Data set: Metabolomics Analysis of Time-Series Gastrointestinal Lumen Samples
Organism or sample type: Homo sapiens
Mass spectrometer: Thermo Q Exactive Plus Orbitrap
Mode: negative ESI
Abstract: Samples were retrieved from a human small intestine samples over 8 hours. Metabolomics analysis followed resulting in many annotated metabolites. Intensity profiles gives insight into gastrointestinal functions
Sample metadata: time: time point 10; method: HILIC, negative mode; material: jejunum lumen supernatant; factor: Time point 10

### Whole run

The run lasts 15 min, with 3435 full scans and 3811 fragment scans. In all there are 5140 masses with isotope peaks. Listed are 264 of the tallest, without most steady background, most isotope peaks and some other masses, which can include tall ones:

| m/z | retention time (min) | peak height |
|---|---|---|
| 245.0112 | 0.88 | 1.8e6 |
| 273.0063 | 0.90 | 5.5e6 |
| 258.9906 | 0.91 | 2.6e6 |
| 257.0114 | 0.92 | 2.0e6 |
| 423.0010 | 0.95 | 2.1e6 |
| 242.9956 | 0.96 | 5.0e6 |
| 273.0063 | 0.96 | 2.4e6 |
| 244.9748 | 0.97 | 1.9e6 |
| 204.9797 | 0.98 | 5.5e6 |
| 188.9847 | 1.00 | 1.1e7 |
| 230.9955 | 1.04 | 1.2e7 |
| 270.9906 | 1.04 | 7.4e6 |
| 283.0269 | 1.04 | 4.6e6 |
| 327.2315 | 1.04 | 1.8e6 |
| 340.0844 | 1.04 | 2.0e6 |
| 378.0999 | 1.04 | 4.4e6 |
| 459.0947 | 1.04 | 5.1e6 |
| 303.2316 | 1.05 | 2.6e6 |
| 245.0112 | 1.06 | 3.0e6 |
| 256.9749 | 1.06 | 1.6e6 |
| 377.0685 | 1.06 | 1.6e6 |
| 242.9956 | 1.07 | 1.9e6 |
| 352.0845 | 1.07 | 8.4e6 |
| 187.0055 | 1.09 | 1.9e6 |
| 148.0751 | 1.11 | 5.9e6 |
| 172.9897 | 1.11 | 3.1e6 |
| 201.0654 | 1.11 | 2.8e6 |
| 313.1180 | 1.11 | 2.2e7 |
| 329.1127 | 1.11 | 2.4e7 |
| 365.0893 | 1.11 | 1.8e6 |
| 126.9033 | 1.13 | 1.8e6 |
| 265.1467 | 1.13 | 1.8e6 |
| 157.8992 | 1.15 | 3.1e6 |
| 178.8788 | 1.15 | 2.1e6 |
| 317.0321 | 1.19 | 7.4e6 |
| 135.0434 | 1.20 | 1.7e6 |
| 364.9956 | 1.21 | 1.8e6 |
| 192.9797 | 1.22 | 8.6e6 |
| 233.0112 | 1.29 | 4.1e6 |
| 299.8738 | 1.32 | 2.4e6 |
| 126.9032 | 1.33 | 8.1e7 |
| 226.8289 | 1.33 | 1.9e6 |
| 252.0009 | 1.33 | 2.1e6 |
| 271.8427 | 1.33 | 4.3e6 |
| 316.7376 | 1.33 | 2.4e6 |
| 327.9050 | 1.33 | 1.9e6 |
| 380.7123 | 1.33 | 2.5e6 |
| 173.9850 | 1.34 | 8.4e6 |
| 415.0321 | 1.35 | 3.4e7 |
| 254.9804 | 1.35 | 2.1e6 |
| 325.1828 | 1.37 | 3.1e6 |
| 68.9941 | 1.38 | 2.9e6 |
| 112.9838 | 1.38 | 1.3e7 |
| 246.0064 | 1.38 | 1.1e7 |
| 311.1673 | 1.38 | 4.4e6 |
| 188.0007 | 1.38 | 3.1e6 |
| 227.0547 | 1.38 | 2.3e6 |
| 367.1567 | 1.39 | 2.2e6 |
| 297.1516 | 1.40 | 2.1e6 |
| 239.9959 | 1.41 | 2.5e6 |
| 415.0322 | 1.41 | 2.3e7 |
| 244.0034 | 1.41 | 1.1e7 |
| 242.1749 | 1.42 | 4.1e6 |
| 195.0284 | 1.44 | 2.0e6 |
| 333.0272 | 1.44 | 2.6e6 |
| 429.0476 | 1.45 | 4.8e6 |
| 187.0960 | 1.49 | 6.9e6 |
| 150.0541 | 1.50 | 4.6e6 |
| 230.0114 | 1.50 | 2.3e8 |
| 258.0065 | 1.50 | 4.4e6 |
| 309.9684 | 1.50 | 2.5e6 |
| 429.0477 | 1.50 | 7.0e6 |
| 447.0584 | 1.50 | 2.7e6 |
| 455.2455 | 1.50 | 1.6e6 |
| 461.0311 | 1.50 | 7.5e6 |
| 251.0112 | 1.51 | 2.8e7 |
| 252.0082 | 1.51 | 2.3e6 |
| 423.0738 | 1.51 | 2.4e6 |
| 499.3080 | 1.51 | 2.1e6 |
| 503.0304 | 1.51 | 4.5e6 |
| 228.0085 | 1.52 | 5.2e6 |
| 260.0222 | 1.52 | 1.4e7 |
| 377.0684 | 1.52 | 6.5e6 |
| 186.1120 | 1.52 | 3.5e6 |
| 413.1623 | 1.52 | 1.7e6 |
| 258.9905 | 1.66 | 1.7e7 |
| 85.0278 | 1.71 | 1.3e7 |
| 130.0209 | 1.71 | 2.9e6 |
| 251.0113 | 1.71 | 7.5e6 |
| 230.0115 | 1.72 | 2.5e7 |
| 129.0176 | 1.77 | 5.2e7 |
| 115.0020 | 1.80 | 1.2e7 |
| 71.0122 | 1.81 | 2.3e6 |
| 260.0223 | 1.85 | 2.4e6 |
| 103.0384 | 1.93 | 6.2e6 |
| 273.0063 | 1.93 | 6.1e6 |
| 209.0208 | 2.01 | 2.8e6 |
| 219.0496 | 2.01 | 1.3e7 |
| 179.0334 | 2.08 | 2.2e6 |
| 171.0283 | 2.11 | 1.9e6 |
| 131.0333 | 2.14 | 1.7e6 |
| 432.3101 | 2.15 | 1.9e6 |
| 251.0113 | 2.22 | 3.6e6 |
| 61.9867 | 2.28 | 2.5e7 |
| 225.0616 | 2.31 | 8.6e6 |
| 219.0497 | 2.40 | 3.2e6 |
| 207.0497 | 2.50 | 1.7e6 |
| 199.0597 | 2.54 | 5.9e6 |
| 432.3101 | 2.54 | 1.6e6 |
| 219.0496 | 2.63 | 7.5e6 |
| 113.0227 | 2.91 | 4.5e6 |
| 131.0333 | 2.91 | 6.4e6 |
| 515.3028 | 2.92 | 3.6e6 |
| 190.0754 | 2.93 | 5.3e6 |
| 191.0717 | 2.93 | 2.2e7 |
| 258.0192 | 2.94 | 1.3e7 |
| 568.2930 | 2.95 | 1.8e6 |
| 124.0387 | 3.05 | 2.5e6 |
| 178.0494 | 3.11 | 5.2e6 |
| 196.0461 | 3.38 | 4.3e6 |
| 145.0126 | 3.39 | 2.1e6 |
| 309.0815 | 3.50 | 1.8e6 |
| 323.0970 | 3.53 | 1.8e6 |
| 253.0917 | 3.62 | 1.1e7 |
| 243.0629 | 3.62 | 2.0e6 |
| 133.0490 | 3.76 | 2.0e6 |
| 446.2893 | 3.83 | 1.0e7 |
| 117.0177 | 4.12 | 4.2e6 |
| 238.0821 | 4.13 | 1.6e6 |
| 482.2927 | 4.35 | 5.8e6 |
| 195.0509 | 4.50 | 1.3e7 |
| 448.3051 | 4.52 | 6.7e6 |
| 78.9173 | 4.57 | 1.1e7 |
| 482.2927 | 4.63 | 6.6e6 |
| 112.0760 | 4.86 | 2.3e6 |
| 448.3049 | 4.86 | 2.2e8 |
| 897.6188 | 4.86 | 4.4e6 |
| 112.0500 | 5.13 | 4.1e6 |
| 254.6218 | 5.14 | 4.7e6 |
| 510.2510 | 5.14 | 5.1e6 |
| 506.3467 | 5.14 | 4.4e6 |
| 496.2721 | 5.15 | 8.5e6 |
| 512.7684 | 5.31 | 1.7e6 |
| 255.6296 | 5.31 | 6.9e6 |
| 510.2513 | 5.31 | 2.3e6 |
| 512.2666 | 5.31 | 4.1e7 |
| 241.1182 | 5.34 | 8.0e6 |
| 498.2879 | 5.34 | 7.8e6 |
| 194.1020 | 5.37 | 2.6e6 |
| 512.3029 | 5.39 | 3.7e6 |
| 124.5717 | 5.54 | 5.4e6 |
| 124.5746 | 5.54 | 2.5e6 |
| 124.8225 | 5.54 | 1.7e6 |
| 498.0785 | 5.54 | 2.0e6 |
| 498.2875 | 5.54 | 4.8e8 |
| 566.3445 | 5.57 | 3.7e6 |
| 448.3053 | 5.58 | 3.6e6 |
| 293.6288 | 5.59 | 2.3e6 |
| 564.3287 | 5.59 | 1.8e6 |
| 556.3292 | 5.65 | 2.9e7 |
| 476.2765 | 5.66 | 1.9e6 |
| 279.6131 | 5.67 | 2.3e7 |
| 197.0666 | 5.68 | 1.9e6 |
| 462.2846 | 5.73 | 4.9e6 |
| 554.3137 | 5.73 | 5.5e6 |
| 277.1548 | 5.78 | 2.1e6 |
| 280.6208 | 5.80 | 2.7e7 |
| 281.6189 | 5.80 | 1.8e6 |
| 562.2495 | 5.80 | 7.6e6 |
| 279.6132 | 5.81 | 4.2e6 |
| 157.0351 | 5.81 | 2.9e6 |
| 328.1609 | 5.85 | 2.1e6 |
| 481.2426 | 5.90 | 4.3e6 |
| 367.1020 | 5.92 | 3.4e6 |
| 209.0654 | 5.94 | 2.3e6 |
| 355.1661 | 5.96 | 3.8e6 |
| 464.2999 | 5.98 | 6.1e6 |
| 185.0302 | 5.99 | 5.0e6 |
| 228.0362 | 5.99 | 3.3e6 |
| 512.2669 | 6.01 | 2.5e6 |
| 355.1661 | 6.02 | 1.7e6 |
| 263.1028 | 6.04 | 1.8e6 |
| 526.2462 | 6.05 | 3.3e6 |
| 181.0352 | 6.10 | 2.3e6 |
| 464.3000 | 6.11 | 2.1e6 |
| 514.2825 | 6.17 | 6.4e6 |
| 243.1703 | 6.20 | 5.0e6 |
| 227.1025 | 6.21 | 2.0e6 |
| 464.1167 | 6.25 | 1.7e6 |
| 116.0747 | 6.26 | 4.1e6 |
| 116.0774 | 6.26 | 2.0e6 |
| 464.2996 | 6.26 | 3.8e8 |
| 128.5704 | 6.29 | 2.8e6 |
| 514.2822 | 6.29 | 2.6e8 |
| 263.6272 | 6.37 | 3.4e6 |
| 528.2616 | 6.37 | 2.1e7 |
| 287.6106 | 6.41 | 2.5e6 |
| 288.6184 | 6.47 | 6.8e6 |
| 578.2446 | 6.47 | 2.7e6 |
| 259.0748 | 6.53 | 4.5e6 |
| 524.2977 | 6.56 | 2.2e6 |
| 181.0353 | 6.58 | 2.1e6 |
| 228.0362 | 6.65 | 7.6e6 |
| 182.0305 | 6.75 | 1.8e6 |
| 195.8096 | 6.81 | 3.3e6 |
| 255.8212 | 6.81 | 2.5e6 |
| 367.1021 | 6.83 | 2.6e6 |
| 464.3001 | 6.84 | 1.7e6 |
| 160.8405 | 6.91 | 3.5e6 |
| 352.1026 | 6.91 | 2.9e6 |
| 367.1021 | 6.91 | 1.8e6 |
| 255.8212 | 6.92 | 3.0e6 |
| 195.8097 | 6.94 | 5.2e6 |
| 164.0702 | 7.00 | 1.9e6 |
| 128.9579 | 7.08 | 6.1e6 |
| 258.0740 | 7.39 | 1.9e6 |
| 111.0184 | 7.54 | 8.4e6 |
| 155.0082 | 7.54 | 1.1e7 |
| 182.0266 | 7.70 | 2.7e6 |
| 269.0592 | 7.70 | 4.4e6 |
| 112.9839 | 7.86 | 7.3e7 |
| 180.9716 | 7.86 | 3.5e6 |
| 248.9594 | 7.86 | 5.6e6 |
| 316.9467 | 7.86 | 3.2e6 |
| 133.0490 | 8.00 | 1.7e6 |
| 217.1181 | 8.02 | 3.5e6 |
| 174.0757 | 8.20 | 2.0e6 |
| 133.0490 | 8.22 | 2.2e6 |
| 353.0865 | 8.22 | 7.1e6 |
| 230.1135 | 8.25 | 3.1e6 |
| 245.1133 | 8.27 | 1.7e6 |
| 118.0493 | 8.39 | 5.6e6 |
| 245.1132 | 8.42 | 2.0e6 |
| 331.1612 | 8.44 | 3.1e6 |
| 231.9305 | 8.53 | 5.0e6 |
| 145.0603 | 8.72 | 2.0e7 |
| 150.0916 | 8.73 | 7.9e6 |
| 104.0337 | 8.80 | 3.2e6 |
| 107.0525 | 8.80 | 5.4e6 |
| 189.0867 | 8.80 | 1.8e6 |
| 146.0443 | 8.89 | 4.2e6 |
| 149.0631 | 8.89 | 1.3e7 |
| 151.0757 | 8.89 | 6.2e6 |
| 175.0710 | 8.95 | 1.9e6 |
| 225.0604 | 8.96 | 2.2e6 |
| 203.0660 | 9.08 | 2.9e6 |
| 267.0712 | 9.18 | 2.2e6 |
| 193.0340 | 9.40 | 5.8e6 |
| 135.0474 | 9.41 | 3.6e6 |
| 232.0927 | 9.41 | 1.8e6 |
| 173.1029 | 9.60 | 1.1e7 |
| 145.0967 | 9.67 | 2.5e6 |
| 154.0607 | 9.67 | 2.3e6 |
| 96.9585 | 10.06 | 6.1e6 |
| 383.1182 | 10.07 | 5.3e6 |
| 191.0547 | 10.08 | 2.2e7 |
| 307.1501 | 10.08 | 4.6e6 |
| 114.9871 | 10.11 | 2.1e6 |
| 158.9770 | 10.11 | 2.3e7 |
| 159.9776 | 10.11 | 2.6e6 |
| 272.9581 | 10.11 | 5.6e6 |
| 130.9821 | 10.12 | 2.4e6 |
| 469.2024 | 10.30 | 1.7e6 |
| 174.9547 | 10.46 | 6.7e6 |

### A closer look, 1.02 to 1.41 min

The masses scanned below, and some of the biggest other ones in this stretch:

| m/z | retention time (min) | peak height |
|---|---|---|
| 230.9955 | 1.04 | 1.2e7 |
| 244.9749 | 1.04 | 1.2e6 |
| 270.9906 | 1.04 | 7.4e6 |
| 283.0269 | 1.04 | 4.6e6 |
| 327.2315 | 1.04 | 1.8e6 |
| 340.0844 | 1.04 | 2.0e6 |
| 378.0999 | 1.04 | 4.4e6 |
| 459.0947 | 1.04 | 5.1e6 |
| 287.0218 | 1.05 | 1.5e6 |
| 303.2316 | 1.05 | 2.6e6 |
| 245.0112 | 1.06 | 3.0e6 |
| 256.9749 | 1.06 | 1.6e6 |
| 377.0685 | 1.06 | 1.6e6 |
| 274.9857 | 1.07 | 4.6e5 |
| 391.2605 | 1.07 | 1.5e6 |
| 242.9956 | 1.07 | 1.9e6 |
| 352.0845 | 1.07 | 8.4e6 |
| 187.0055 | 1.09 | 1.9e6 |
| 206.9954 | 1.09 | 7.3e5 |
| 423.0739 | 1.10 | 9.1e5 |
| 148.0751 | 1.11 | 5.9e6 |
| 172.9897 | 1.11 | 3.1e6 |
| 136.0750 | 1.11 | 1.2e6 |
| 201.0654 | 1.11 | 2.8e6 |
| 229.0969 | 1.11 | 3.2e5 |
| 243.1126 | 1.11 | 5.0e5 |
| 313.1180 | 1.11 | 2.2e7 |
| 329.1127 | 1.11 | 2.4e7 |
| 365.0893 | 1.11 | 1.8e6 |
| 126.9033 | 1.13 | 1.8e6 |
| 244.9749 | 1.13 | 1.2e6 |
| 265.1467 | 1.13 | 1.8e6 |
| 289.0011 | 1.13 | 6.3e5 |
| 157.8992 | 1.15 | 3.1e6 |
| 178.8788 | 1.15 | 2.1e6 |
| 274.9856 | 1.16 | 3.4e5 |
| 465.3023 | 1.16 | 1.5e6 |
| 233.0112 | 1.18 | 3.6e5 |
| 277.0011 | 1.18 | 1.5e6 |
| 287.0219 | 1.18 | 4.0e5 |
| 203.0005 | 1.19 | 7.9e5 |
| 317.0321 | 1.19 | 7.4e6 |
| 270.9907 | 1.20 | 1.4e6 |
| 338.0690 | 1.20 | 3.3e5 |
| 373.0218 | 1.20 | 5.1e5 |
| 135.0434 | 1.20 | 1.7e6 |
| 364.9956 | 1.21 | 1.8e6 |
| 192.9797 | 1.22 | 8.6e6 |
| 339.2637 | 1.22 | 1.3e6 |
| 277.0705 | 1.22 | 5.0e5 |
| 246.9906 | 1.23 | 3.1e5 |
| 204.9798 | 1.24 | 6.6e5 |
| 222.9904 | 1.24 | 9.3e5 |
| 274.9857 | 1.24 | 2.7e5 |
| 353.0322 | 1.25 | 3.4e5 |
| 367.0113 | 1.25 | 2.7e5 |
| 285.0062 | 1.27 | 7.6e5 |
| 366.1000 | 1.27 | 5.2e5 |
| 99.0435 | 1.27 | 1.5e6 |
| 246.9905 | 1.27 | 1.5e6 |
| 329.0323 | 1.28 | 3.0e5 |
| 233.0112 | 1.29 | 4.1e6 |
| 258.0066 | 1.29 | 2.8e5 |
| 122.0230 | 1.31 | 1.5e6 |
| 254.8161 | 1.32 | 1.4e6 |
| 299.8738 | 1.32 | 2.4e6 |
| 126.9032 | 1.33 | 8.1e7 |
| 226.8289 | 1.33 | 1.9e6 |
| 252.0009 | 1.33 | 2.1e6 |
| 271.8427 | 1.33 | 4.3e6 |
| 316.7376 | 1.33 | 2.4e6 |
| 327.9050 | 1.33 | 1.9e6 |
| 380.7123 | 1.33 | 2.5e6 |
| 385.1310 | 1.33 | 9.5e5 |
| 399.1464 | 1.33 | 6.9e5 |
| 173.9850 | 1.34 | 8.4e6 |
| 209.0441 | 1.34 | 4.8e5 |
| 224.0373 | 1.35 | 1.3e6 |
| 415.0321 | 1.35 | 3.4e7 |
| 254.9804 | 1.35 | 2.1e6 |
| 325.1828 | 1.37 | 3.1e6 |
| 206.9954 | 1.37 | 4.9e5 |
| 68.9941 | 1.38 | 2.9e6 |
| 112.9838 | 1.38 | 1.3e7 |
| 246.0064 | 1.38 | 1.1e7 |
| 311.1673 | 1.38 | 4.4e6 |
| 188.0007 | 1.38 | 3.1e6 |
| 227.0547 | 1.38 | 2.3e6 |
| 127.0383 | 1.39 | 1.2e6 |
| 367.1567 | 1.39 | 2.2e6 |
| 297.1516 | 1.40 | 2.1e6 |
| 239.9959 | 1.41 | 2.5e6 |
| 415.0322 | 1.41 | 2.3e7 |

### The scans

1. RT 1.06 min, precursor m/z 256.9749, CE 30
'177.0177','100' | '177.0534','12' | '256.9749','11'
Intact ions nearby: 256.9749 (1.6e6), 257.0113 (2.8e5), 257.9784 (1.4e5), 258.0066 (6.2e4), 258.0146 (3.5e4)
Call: The ion is C9H5O7S-.
Fragment ions:
- 177.0177 = C9H5O4-
- 256.9749 = C9H5O7S- (precursor)
Ranked candidates for C9H6O7S [M-H]-:
- (7-hydroxy-2-oxochromen-6-yl) hydrogen sulfate, O=c1ccc2cc(OS(=O)(=O)O)c(O)cc2o1 (0.13)
- other (0.87)

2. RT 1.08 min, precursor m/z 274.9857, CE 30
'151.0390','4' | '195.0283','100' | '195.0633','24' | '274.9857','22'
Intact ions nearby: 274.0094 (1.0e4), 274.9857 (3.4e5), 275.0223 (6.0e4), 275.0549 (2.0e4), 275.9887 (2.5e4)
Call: C9H7O8S-; most likely C9H8O8S as [M-H]-. No structure assigned.
Fragment ions:
- 151.0390 = C8H7O3-
- 195.0283 = C9H7O5-
- 274.9857 = C9H7O8S- (precursor)
Ranked candidates for C9H8O8S [M-H]-:
- 3-[4-hydroxy-3-(sulfooxy)phenyl]-2-oxopropanoic acid, O=C(O)C(=O)Cc1ccc(O)c(OS(=O)(=O)O)c1 (0.13)
- 3-(4,5-dihydroxy-2-sulfooxyphenyl)prop-2-enoic acid, O=C(O)C=Cc1cc(O)c(O)cc1OS(=O)(=O)O (0.03)
- other (0.84)

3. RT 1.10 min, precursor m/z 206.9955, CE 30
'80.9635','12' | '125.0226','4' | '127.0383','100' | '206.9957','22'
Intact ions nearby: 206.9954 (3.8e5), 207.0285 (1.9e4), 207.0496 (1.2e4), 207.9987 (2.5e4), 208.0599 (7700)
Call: The ion is C6H7O6S-. This ion alone may not settle the call.
Fragment ions:
- 80.9635 = HO3S-
- 125.0226 = C6H5O3-
- 127.0383 = C6H7O3-
- 206.9957 = C6H7O6S- (precursor)

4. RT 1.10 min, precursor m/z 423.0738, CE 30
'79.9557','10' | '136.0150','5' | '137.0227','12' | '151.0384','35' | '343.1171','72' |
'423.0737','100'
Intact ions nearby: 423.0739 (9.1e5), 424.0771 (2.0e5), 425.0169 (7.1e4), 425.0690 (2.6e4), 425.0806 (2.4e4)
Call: C19H19O9S-; most likely C19H20O9S as [M-H]-. No structure assigned. Class: Furanoid lignans.
Fragment ions:
- 137.0227 = C7H5O3-
- 151.0384 = C8H7O3-
- 343.1171 = C19H19O6-
- 423.0737 = C19H19O9S- (precursor)

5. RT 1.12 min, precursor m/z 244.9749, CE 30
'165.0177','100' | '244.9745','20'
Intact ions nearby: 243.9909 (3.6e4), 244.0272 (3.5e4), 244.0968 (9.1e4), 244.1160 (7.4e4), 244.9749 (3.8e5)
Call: C8H5O7S-; most likely C8H6O7S as [M-H]-. No structure assigned.
Fragment ions:
- 165.0177 = C8H5O4-
- 244.9745 = C8H5O7S- (precursor)
Ranked candidates for C8H6O7S [M-H]-:
- 3-sulfooxycarbonylbenzoic acid, O=C(O)c1cccc(C(=O)OS(=O)(=O)O)c1 (0.06)
- O=Cc1cc(OS(=O)(=O)O)cc(C(=O)O)c1 (in silico) (0.04)
- 4-sulfooxycarbonylbenzoic acid, O=C(O)c1ccc(C(=O)OS(=O)(=O)O)cc1 (0.03)
- O=Cc1ccc(OS(=O)(=O)O)c(C(=O)O)c1 (in silico) (0.03)
- other (0.84)

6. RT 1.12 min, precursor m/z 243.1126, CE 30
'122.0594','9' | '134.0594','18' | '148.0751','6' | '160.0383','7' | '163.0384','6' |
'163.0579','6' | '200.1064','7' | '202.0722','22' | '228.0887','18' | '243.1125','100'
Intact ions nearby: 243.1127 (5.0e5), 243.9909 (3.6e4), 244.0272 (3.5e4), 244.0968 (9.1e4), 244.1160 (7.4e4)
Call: The ion is C14H15N2O2-.
Fragment ions:
- 122.0594 = C7H8NO-
- 134.0594 = C8H8NO-
- 148.0751 = C9H10NO-
- 160.0383 = C9H6NO2-
- 200.1064 = C13H14NO-
- 202.0722 = C11H10N2O2-•
- 228.0887 = C13H12N2O2-•
- 243.1125 = C14H15N2O2- (precursor)

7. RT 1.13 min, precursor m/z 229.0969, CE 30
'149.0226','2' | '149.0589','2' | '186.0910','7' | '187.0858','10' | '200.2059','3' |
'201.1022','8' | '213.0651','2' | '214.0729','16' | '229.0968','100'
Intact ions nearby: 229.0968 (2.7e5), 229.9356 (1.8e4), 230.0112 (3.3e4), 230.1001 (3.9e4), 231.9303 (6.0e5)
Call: C13H13N2O2-; most likely C13H14N2O2 as [M-H]-. No structure assigned.
Fragment ions:
- 149.0589 = C9H9O2-
- 186.0910 = C12H12NO-
- 187.0858 = C11H11N2O-
- 201.1022 = C12H13N2O-
- 213.0651 = C12H9N2O2-
- 214.0729 = C12H10N2O2-•
- 229.0968 = C13H13N2O2- (precursor)
Ranked candidates for C13H14N2O2 [M-H]-:
- 6-(aziridin-1-yl)-2,3,5-trimethyl-1H-indole-4,7-dione, CC1=C(N2CC2)C(=O)c2[nH]c(C)c(C)c2C1=O (0.26)
- Cc1c2c(cc3c1NC(=O)CC3)CCC(=O)N2 (0.07)
- CC1=C(C)C(=O)C(Cc2ncc[nH]2)=C(C)C1=O (0.06)
- 5-(aziridin-1-yl)-2,3,6-trimethyl-1H-indole-4,7-dione, CC1=C(N2CC2)C(=O)c2c([nH]c(C)c2C)C1=O (0.04)
- CC1C(=O)Nc2cc3c(cc21)C(C)(C)C(=O)N3 (0.03)
- other (0.54)

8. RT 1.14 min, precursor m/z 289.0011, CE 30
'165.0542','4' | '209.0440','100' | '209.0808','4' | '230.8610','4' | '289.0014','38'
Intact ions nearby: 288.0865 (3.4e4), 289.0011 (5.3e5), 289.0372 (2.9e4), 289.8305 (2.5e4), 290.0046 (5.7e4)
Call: C10H9O8S-; most likely C10H10O8S as [M-H]-. No structure assigned.
Fragment ions:
- 165.0542 = C9H9O3-
- 209.0440 = C10H9O5-
- 289.0014 = C10H9O8S- (precursor)

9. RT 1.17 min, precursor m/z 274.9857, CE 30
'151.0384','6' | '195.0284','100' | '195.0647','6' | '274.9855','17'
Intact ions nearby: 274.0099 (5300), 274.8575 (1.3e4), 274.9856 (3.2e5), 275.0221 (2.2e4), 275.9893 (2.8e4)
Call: C9H7O8S-; most likely C9H8O8S as [M-H]-. No structure assigned.
Fragment ions:
- 151.0384 = C8H7O3-
- 195.0284 = C9H7O5-
- 274.9855 = C9H7O8S- (precursor)
Ranked candidates for C9H8O8S [M-H]-:
- 3-[4-hydroxy-3-(sulfooxy)phenyl]-2-oxopropanoic acid, O=C(O)C(=O)Cc1ccc(O)c(OS(=O)(=O)O)c1 (0.13)
- 3-(4,5-dihydroxy-2-sulfooxyphenyl)prop-2-enoic acid, O=C(O)C=Cc1cc(O)c(O)cc1OS(=O)(=O)O (0.03)
- other (0.84)

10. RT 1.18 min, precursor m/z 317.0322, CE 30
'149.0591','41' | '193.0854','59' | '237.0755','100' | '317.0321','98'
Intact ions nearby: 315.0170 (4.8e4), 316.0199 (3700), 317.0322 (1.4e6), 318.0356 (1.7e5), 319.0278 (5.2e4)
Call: C12H13O8S-; most likely C12H14O8S as [M-H]-. No structure assigned.
Fragment ions:
- 149.0591 = C9H9O2-
- 193.0854 = C11H13O3-
- 237.0755 = C12H13O5-
- 317.0321 = C12H13O8S- (precursor)

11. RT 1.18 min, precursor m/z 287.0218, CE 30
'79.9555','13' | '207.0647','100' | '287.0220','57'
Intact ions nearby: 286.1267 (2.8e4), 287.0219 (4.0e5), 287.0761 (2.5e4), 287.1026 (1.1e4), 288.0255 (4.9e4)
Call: C11H11O7S-; most likely C11H12O7S as [M-H]-. No structure assigned.
Fragment ions:
- 207.0647 = C11H11O4-
- 287.0220 = C11H11O7S- (precursor)
Ranked candidates for C11H12O7S [M-H]-:
- O=C1CCC(Cc2ccc(OS(=O)(=O)O)c(O)c2)O1 (0.22)
- O=C1CCC(Cc2ccc(O)c(OS(=O)(=O)O)c2)O1 (0.12)
- other (0.66)

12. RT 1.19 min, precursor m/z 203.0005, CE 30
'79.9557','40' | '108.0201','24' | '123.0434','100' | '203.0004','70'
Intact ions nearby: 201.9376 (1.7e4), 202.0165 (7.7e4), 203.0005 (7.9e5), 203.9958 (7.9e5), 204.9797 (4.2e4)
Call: C7H7O5S-; most likely C7H8O5S as [M-H]-. No structure assigned. Class: Organic sulfuric acids and derivatives.
Fragment ions:
- 108.0201 = C6H4O2-•
- 123.0434 = C7H7O2-
- 203.0004 = C7H7O5S- (precursor)
Ranked candidates for C7H8O5S [M-H]-:
- 2-Methoxyphenol sulfate, COc1ccccc1OS(=O)(=O)O (0.26)
- 3-Methoxyphenol sulfate, COc1cccc(OS(=O)(=O)O)c1 (0.07)
- other (0.67)

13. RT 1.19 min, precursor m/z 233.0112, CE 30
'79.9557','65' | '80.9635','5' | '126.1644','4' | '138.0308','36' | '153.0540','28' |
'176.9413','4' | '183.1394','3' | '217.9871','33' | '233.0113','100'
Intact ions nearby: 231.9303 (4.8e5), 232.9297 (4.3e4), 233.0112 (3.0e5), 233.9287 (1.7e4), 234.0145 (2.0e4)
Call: C8H9O6S-; most likely C8H10O6S as [M-H]-. No structure assigned. Class: Organic sulfuric acids and derivatives.
Fragment ions:
- 80.9635 = HO3S-
- 138.0308 = C7H6O3-•
- 153.0540 = C8H9O3-
- 217.9871 = C7H6O6S-•
- 233.0113 = C8H9O6S- (precursor)
Ranked candidates for C8H10O6S [M-H]-:
- (2,6-dimethoxyphenyl)oxidanesulfonic acid, COc1cccc(OC)c1OS(=O)(=O)O (0.19)
- (2,3-dimethoxyphenyl) hydrogen sulfate, COc1cccc(OS(=O)(=O)O)c1OC (0.10)
- other (0.71)

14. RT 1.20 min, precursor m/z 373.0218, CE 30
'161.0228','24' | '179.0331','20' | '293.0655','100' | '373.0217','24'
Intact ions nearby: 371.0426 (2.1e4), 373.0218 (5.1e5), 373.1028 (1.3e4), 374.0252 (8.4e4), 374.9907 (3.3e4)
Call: C14H13O10S-; most likely C14H14O10S as [M-H]-. No structure assigned. Class: Cinnamic acids and derivatives.
Fragment ions:
- 161.0228 = C9H5O3-
- 179.0331 = C9H7O4-
- 293.0655 = C14H13O7-
- 373.0217 = C14H13O10S- (precursor)

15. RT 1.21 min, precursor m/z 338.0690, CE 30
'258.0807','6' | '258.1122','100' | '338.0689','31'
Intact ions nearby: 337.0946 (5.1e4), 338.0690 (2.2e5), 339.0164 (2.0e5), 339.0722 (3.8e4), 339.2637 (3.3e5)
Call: Best ion formula, uncertain: C15H16NO6S-. This scan alone may not settle the call.
Fragment ions:
- 258.1122 = C15H16NO3-
- 338.0689 = C15H16NO6S- (precursor)

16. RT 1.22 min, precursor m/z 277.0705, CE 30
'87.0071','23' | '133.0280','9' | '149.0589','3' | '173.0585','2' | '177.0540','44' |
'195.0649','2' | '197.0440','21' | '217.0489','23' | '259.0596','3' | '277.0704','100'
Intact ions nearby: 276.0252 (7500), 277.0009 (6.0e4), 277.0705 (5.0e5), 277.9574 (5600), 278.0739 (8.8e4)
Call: The ion is C14H13O6-.
Fragment ions:
- 87.0071 = C3H3O3-
- 133.0280 = C8H5O2-
- 149.0589 = C9H9O2-
- 173.0585 = C11H9O2-
- 177.0540 = C10H9O3-
- 195.0649 = C10H11O4-
- 197.0440 = C9H9O5-
- 217.0489 = C12H9O4-
- 259.0596 = C14H11O5-
- 277.0704 = C14H13O6- (precursor)

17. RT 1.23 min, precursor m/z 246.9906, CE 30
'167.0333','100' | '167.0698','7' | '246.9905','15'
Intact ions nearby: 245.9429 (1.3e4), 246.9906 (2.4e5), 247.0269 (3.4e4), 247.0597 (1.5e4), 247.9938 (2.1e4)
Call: C8H7O7S-; most likely C8H8O7S as [M-H]-. No structure assigned.
Fragment ions:
- 167.0333 = C8H7O4-
- 246.9905 = C8H7O7S- (precursor)
Ranked candidates for C8H8O7S [M-H]-:
- 2-[4-hydroxy-3-(sulfooxy)phenyl]acetic acid, O=C(O)Cc1ccc(O)c(OS(=O)(=O)O)c1 (0.12)
- vanillic acid sulfateacid lactone, COc1cc(C(=O)O)ccc1OS(=O)(=O)O (0.07)
- 4-methoxy-3-(sulfooxy)benzoic acid, COc1ccc(C(=O)O)cc1OS(=O)(=O)O (0.05)
- other (0.76)

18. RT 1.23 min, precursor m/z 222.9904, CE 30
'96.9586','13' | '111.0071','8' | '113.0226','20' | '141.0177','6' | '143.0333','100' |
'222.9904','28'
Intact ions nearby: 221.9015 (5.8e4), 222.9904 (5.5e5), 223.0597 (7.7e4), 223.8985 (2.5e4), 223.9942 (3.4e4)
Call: Best ion formula, uncertain: C6H7O7S-.
Fragment ions:
- 96.9586 = HO4S-
- 111.0071 = C5H3O3-
- 113.0226 = C5H5O3-
- 141.0177 = C6H5O4-
- 143.0333 = C6H7O4-
- 222.9904 = C6H7O7S- (precursor)

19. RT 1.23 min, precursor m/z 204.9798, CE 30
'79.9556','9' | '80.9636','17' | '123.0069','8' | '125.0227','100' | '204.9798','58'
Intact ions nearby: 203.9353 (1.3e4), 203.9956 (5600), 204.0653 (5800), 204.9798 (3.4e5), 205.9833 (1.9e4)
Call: C6H5O6S-; most likely C6H6O6S as [M-H]-. No structure assigned. Class: Organic sulfuric acids and derivatives.
Fragment ions:
- 80.9636 = HO3S-
- 125.0227 = C6H5O3-
- 204.9798 = C6H5O6S- (precursor)
Ranked candidates for C6H6O6S [M-H]-:
- Pyrogallol-2-O-sulfate, O=S(=O)(O)Oc1c(O)cccc1O (0.06)
- 4-hydroxycatechol sulfate, O=S(=O)(O)Oc1cc(O)ccc1O (0.06)
- Pyrogallol-1-O-sulphate, O=S(=O)(O)Oc1cccc(O)c1O (0.04)
- (3,4-dihydroxyphenyl) hydrogen sulfate, O=S(=O)(O)Oc1ccc(O)c(O)c1 (in silico) (0.04)
- other (0.80)

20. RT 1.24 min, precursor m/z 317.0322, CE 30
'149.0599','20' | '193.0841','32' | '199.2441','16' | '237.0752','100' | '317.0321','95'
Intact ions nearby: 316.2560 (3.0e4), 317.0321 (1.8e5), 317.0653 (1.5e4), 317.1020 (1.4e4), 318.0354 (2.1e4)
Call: The ion is C12H13O8S-.
Fragment ions:
- 149.0599 = C9H9O2-
- 193.0841 = C11H13O3-
- 237.0752 = C12H13O5-
- 317.0321 = C12H13O8S- (precursor)

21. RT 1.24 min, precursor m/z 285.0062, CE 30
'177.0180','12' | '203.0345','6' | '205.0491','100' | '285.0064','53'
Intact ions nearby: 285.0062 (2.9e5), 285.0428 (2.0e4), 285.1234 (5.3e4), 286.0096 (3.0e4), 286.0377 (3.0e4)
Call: C11H9O7S-; most likely C11H10O7S as [M-H]-. No structure assigned.
Fragment ions:
- 177.0180 = C9H5O4-
- 205.0491 = C11H9O4-
- 285.0064 = C11H9O7S- (precursor)

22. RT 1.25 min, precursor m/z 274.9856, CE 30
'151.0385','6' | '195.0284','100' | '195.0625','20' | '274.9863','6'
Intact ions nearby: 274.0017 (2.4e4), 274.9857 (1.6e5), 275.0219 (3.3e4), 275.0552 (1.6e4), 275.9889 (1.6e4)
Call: C9H7O8S-; most likely C9H8O8S as [M-H]-. No structure assigned.
Fragment ions:
- 151.0385 = C8H7O3-
- 195.0284 = C9H7O5-
- 274.9863 = C9H7O8S- (precursor)
Ranked candidates for C9H8O8S [M-H]-:
- 3-[4-hydroxy-3-(sulfooxy)phenyl]-2-oxopropanoic acid, O=C(O)C(=O)Cc1ccc(O)c(OS(=O)(=O)O)c1 (0.13)
- 3-(4,5-dihydroxy-2-sulfooxyphenyl)prop-2-enoic acid, O=C(O)C=Cc1cc(O)c(O)cc1OS(=O)(=O)O (0.03)
- other (0.84)

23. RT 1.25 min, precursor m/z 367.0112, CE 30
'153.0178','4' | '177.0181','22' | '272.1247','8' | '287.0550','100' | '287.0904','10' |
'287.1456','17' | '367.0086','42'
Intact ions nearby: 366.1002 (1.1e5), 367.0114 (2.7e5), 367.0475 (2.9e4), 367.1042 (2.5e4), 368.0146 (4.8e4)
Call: C15H11O9S-; most likely C15H12O9S as [M-H]-. No structure assigned.
Fragment ions:
- 153.0178 = C7H5O4-
- 177.0181 = C9H5O4-
- 287.0550 = C15H11O6-
- 367.0086 = C15H11O9S- (precursor)

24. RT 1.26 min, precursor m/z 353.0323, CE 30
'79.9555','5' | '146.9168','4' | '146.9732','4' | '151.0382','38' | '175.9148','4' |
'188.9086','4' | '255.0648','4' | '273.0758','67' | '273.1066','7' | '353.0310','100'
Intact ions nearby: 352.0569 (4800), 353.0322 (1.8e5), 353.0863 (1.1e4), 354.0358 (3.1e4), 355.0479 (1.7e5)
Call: C15H13O8S-; most likely C15H14O8S as [M-H]-. No structure assigned.
Fragment ions:
- 151.0382 = C8H7O3-
- 255.0648 = C15H11O4-
- 273.0758 = C15H13O5-
- 353.0310 = C15H13O8S- (precursor)

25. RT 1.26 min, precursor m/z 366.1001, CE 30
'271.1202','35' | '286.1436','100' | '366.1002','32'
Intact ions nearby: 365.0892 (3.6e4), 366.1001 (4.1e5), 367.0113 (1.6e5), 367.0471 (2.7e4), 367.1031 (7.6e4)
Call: C17H20NO6S-; most likely C17H21NO6S as [M-H]-. No structure assigned.
Fragment ions:
- 271.1202 = C16H17NO3-•
- 286.1436 = C17H20NO3-
- 366.1002 = C17H20NO6S- (precursor)

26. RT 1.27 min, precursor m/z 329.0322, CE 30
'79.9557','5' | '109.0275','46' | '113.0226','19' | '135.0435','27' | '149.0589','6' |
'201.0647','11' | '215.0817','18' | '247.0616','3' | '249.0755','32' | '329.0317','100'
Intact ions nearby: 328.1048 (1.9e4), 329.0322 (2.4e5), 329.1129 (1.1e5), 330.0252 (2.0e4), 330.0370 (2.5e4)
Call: C13H13O8S-; most likely C13H14O8S as [M-H]-. No structure assigned.
Fragment ions:
- 109.0275 = C6H5O2-
- 113.0226 = C5H5O3-
- 135.0435 = C8H7O2-
- 149.0589 = C9H9O2-
- 249.0755 = C13H13O5-
- 329.0317 = C13H13O8S- (precursor)

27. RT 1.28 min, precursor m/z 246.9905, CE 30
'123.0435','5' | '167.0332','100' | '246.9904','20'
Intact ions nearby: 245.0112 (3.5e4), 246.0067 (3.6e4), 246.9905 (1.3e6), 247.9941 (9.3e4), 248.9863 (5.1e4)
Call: C8H7O7S-; most likely C8H8O7S as [M-H]-. No structure assigned.
Fragment ions:
- 123.0435 = C7H7O2-
- 167.0332 = C8H7O4-
- 246.9904 = C8H7O7S- (precursor)
Ranked candidates for C8H8O7S [M-H]-:
- 2-[4-hydroxy-3-(sulfooxy)phenyl]acetic acid, O=C(O)Cc1ccc(O)c(OS(=O)(=O)O)c1 (0.12)
- vanillic acid sulfateacid lactone, COc1cc(C(=O)O)ccc1OS(=O)(=O)O (0.07)
- 4-methoxy-3-(sulfooxy)benzoic acid, COc1ccc(C(=O)O)cc1OS(=O)(=O)O (0.05)
- other (0.76)

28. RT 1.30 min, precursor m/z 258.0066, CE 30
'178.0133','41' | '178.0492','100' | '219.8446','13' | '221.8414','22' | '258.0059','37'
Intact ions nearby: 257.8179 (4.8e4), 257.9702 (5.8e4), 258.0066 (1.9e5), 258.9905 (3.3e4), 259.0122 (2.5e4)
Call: C9H8NO6S-; most likely C9H9NO6S as [M-H]-. No structure assigned.
Fragment ions:
- 178.0492 = C9H8NO3-
- 258.0059 = C9H8NO6S- (precursor)

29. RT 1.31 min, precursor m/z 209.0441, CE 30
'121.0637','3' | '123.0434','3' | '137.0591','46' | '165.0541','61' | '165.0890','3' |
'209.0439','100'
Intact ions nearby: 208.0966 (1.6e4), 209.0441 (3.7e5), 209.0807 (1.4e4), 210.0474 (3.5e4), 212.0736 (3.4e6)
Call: C10H9O5-; most likely C10H10O5 as [M-H]-. No structure assigned.
Fragment ions:
- 123.0434 = C7H7O2-
- 137.0591 = C8H9O2-
- 165.0541 = C9H9O3-
- 209.0439 = C10H9O5- (precursor)

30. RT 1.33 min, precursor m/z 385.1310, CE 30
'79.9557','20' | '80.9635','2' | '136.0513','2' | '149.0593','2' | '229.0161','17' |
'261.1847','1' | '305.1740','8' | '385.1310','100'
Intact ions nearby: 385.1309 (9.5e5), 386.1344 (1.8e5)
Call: C18H25O7S-; most likely C18H26O7S as [M-H]-. No structure assigned. Class: Benzopyrans.
Fragment ions:
- 80.9635 = HO3S-
- 136.0513 = C8H8O2-•
- 149.0593 = C9H9O2-
- 229.0161 = C9H9O5S-
- 261.1847 = C17H25O2-
- 305.1740 = C18H25O4-
- 385.1310 = C18H25O7S- (precursor)
Ranked candidates for C18H26O7S [M-H]-:
- Cc1c(OS(=O)(=O)O)cc2c(c1C)OC(C)(CCCC(C)C(=O)O)CC2 (in silico) (0.20)
- other (0.80)

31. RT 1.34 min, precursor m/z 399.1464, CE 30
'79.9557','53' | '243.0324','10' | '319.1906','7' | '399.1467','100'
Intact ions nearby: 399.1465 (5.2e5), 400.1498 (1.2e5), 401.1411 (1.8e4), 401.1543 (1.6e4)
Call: C19H27O7S-; most likely C19H28O7S as [M-H]-. No structure assigned. Class: Benzopyrans.
Fragment ions:
- 243.0324 = C10H11O5S-
- 399.1467 = C19H27O7S- (precursor)
Ranked candidates for C19H28O7S [M-H]-:
- Cc1c(C)c2c(c(C)c1OS(=O)(=O)O)CCC(C)(CCCC(C)C(=O)O)O2 (in silico) (0.23)
- other (0.77)

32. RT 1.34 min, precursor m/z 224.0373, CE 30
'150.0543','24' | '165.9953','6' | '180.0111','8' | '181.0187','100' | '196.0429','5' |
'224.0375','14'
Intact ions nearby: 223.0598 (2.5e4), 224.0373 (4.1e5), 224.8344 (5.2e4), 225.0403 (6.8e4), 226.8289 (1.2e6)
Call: Formula only (level 4): C10H11NO3S, [M-H]-.
Fragment ions:
- 150.0543 = C8H8NO2-
- 165.9953 = C7H4NO2S-
- 180.0111 = C8H6NO2S-
- 181.0187 = C8H7NO2S-•
- 196.0429 = C9H10NO2S-
- 224.0375 = C10H10NO3S- (precursor)

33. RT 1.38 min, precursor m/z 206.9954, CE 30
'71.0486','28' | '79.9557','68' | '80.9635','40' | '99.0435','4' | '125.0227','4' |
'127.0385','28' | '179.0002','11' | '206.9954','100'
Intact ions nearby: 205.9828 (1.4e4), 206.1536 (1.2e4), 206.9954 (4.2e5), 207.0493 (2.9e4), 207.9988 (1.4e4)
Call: C6H7O6S-; most likely C6H8O6S as [M-H]-. No structure assigned.
Fragment ions:
- 71.0486 = C4H7O-
- 80.9635 = HO3S-
- 99.0435 = C5H7O2-
- 125.0227 = C6H5O3-
- 127.0385 = C6H7O3-
- 179.0002 = C5H7O5S-
- 206.9954 = C6H7O6S- (precursor)
Ranked candidates for C6H8O6S [M-H]-:
- furaneol sulfate, CC1=C(OS(=O)(=O)O)C(=O)C(C)O1 (0.34)
- 4.5-Dimethyl-3-hydroxy-2,5-dihydrofuran-2-one sulfate, CC1=C(OS(=O)(=O)O)C(=O)OC1C (0.05)
- other (0.61)

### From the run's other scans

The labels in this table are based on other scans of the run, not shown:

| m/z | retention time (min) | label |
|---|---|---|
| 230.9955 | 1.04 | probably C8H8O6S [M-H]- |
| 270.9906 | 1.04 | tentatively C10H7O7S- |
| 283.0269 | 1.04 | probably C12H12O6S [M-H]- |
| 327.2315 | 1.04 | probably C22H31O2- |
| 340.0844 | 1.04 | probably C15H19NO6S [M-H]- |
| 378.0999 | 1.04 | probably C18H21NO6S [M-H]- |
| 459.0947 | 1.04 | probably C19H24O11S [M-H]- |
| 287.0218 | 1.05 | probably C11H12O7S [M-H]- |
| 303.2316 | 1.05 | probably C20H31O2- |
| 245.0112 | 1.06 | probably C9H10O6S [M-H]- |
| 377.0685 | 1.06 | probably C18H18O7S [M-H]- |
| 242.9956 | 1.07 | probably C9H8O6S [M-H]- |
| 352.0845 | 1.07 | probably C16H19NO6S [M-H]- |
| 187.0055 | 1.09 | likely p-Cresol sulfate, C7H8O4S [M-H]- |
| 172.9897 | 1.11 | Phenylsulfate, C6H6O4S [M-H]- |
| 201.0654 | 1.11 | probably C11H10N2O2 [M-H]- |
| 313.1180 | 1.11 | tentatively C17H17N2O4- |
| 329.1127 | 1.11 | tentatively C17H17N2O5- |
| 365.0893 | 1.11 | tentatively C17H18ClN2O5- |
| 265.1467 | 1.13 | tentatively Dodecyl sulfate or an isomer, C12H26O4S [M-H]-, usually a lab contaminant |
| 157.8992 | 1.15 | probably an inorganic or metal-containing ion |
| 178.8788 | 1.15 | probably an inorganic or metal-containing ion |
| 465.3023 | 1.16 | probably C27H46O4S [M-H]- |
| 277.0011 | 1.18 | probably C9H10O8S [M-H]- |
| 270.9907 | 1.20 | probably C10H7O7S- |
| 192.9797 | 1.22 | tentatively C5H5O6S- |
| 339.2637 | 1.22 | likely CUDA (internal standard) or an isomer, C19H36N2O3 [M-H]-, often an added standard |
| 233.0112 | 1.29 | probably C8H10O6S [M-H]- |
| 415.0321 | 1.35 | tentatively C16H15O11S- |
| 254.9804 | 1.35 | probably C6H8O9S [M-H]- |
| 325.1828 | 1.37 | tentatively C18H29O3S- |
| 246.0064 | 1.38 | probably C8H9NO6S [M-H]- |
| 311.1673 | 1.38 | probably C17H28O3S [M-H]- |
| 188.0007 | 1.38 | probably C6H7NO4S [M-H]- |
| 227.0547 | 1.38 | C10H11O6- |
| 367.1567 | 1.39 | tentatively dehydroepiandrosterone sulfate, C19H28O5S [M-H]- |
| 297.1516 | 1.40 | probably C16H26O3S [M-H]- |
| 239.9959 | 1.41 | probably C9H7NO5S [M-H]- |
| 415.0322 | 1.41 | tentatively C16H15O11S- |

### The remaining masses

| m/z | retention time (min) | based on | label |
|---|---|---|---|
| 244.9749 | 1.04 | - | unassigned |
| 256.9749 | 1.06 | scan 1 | C9H5O7S- |
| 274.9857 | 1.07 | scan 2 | probably C9H8O8S [M-H]- |
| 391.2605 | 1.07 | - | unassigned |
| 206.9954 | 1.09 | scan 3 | probably C6H7O6S- |
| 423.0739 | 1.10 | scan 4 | probably C19H20O9S [M-H]- |
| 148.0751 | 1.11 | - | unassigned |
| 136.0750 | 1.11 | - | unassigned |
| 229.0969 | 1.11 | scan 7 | probably C13H14N2O2 [M-H]- |
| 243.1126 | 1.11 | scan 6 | C14H15N2O2- |
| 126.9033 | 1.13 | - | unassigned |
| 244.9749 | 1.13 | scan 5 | probably C8H6O7S [M-H]- |
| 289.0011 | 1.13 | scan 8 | probably C10H10O8S [M-H]- |
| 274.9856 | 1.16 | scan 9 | probably C9H8O8S [M-H]- |
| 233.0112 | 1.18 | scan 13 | probably C8H10O6S [M-H]- |
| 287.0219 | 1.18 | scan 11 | probably C11H12O7S [M-H]- |
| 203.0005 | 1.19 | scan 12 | probably C7H8O5S [M-H]- |
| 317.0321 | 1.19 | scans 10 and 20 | probably C12H14O8S [M-H]- |
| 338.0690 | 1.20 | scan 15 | tentatively C15H16NO6S- |
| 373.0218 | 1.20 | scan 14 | probably C14H14O10S [M-H]- |
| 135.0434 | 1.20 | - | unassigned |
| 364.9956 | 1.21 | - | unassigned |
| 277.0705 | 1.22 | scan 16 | C14H13O6- |
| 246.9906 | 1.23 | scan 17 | probably C8H8O7S [M-H]- |
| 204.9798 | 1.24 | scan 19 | probably C6H6O6S [M-H]- |
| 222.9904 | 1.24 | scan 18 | tentatively C6H7O7S- |
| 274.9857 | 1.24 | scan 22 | probably C9H8O8S [M-H]- |
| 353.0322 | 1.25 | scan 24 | probably C15H14O8S [M-H]- |
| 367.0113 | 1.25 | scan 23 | probably C15H12O9S [M-H]- |
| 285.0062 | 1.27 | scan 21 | probably C11H10O7S [M-H]- |
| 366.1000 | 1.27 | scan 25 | probably C17H21NO6S [M-H]- |
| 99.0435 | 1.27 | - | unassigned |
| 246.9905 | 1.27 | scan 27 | probably C8H8O7S [M-H]- |
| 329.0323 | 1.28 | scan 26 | probably C13H14O8S [M-H]- |
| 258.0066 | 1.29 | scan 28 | probably C9H9NO6S [M-H]- |
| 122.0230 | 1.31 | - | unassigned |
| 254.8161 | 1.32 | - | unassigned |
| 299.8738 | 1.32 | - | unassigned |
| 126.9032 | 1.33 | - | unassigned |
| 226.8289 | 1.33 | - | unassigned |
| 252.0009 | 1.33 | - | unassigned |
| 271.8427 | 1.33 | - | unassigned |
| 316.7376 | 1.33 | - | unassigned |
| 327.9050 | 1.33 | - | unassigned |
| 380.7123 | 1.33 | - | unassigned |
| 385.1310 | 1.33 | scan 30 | probably C18H26O7S [M-H]- |
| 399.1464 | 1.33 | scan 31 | probably C19H28O7S [M-H]- |
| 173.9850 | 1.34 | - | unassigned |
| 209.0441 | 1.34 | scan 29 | probably C10H10O5 [M-H]- |
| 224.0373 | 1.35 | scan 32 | probably C10H11NO3S [M-H]- |
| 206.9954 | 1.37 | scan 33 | probably C6H8O6S [M-H]- |
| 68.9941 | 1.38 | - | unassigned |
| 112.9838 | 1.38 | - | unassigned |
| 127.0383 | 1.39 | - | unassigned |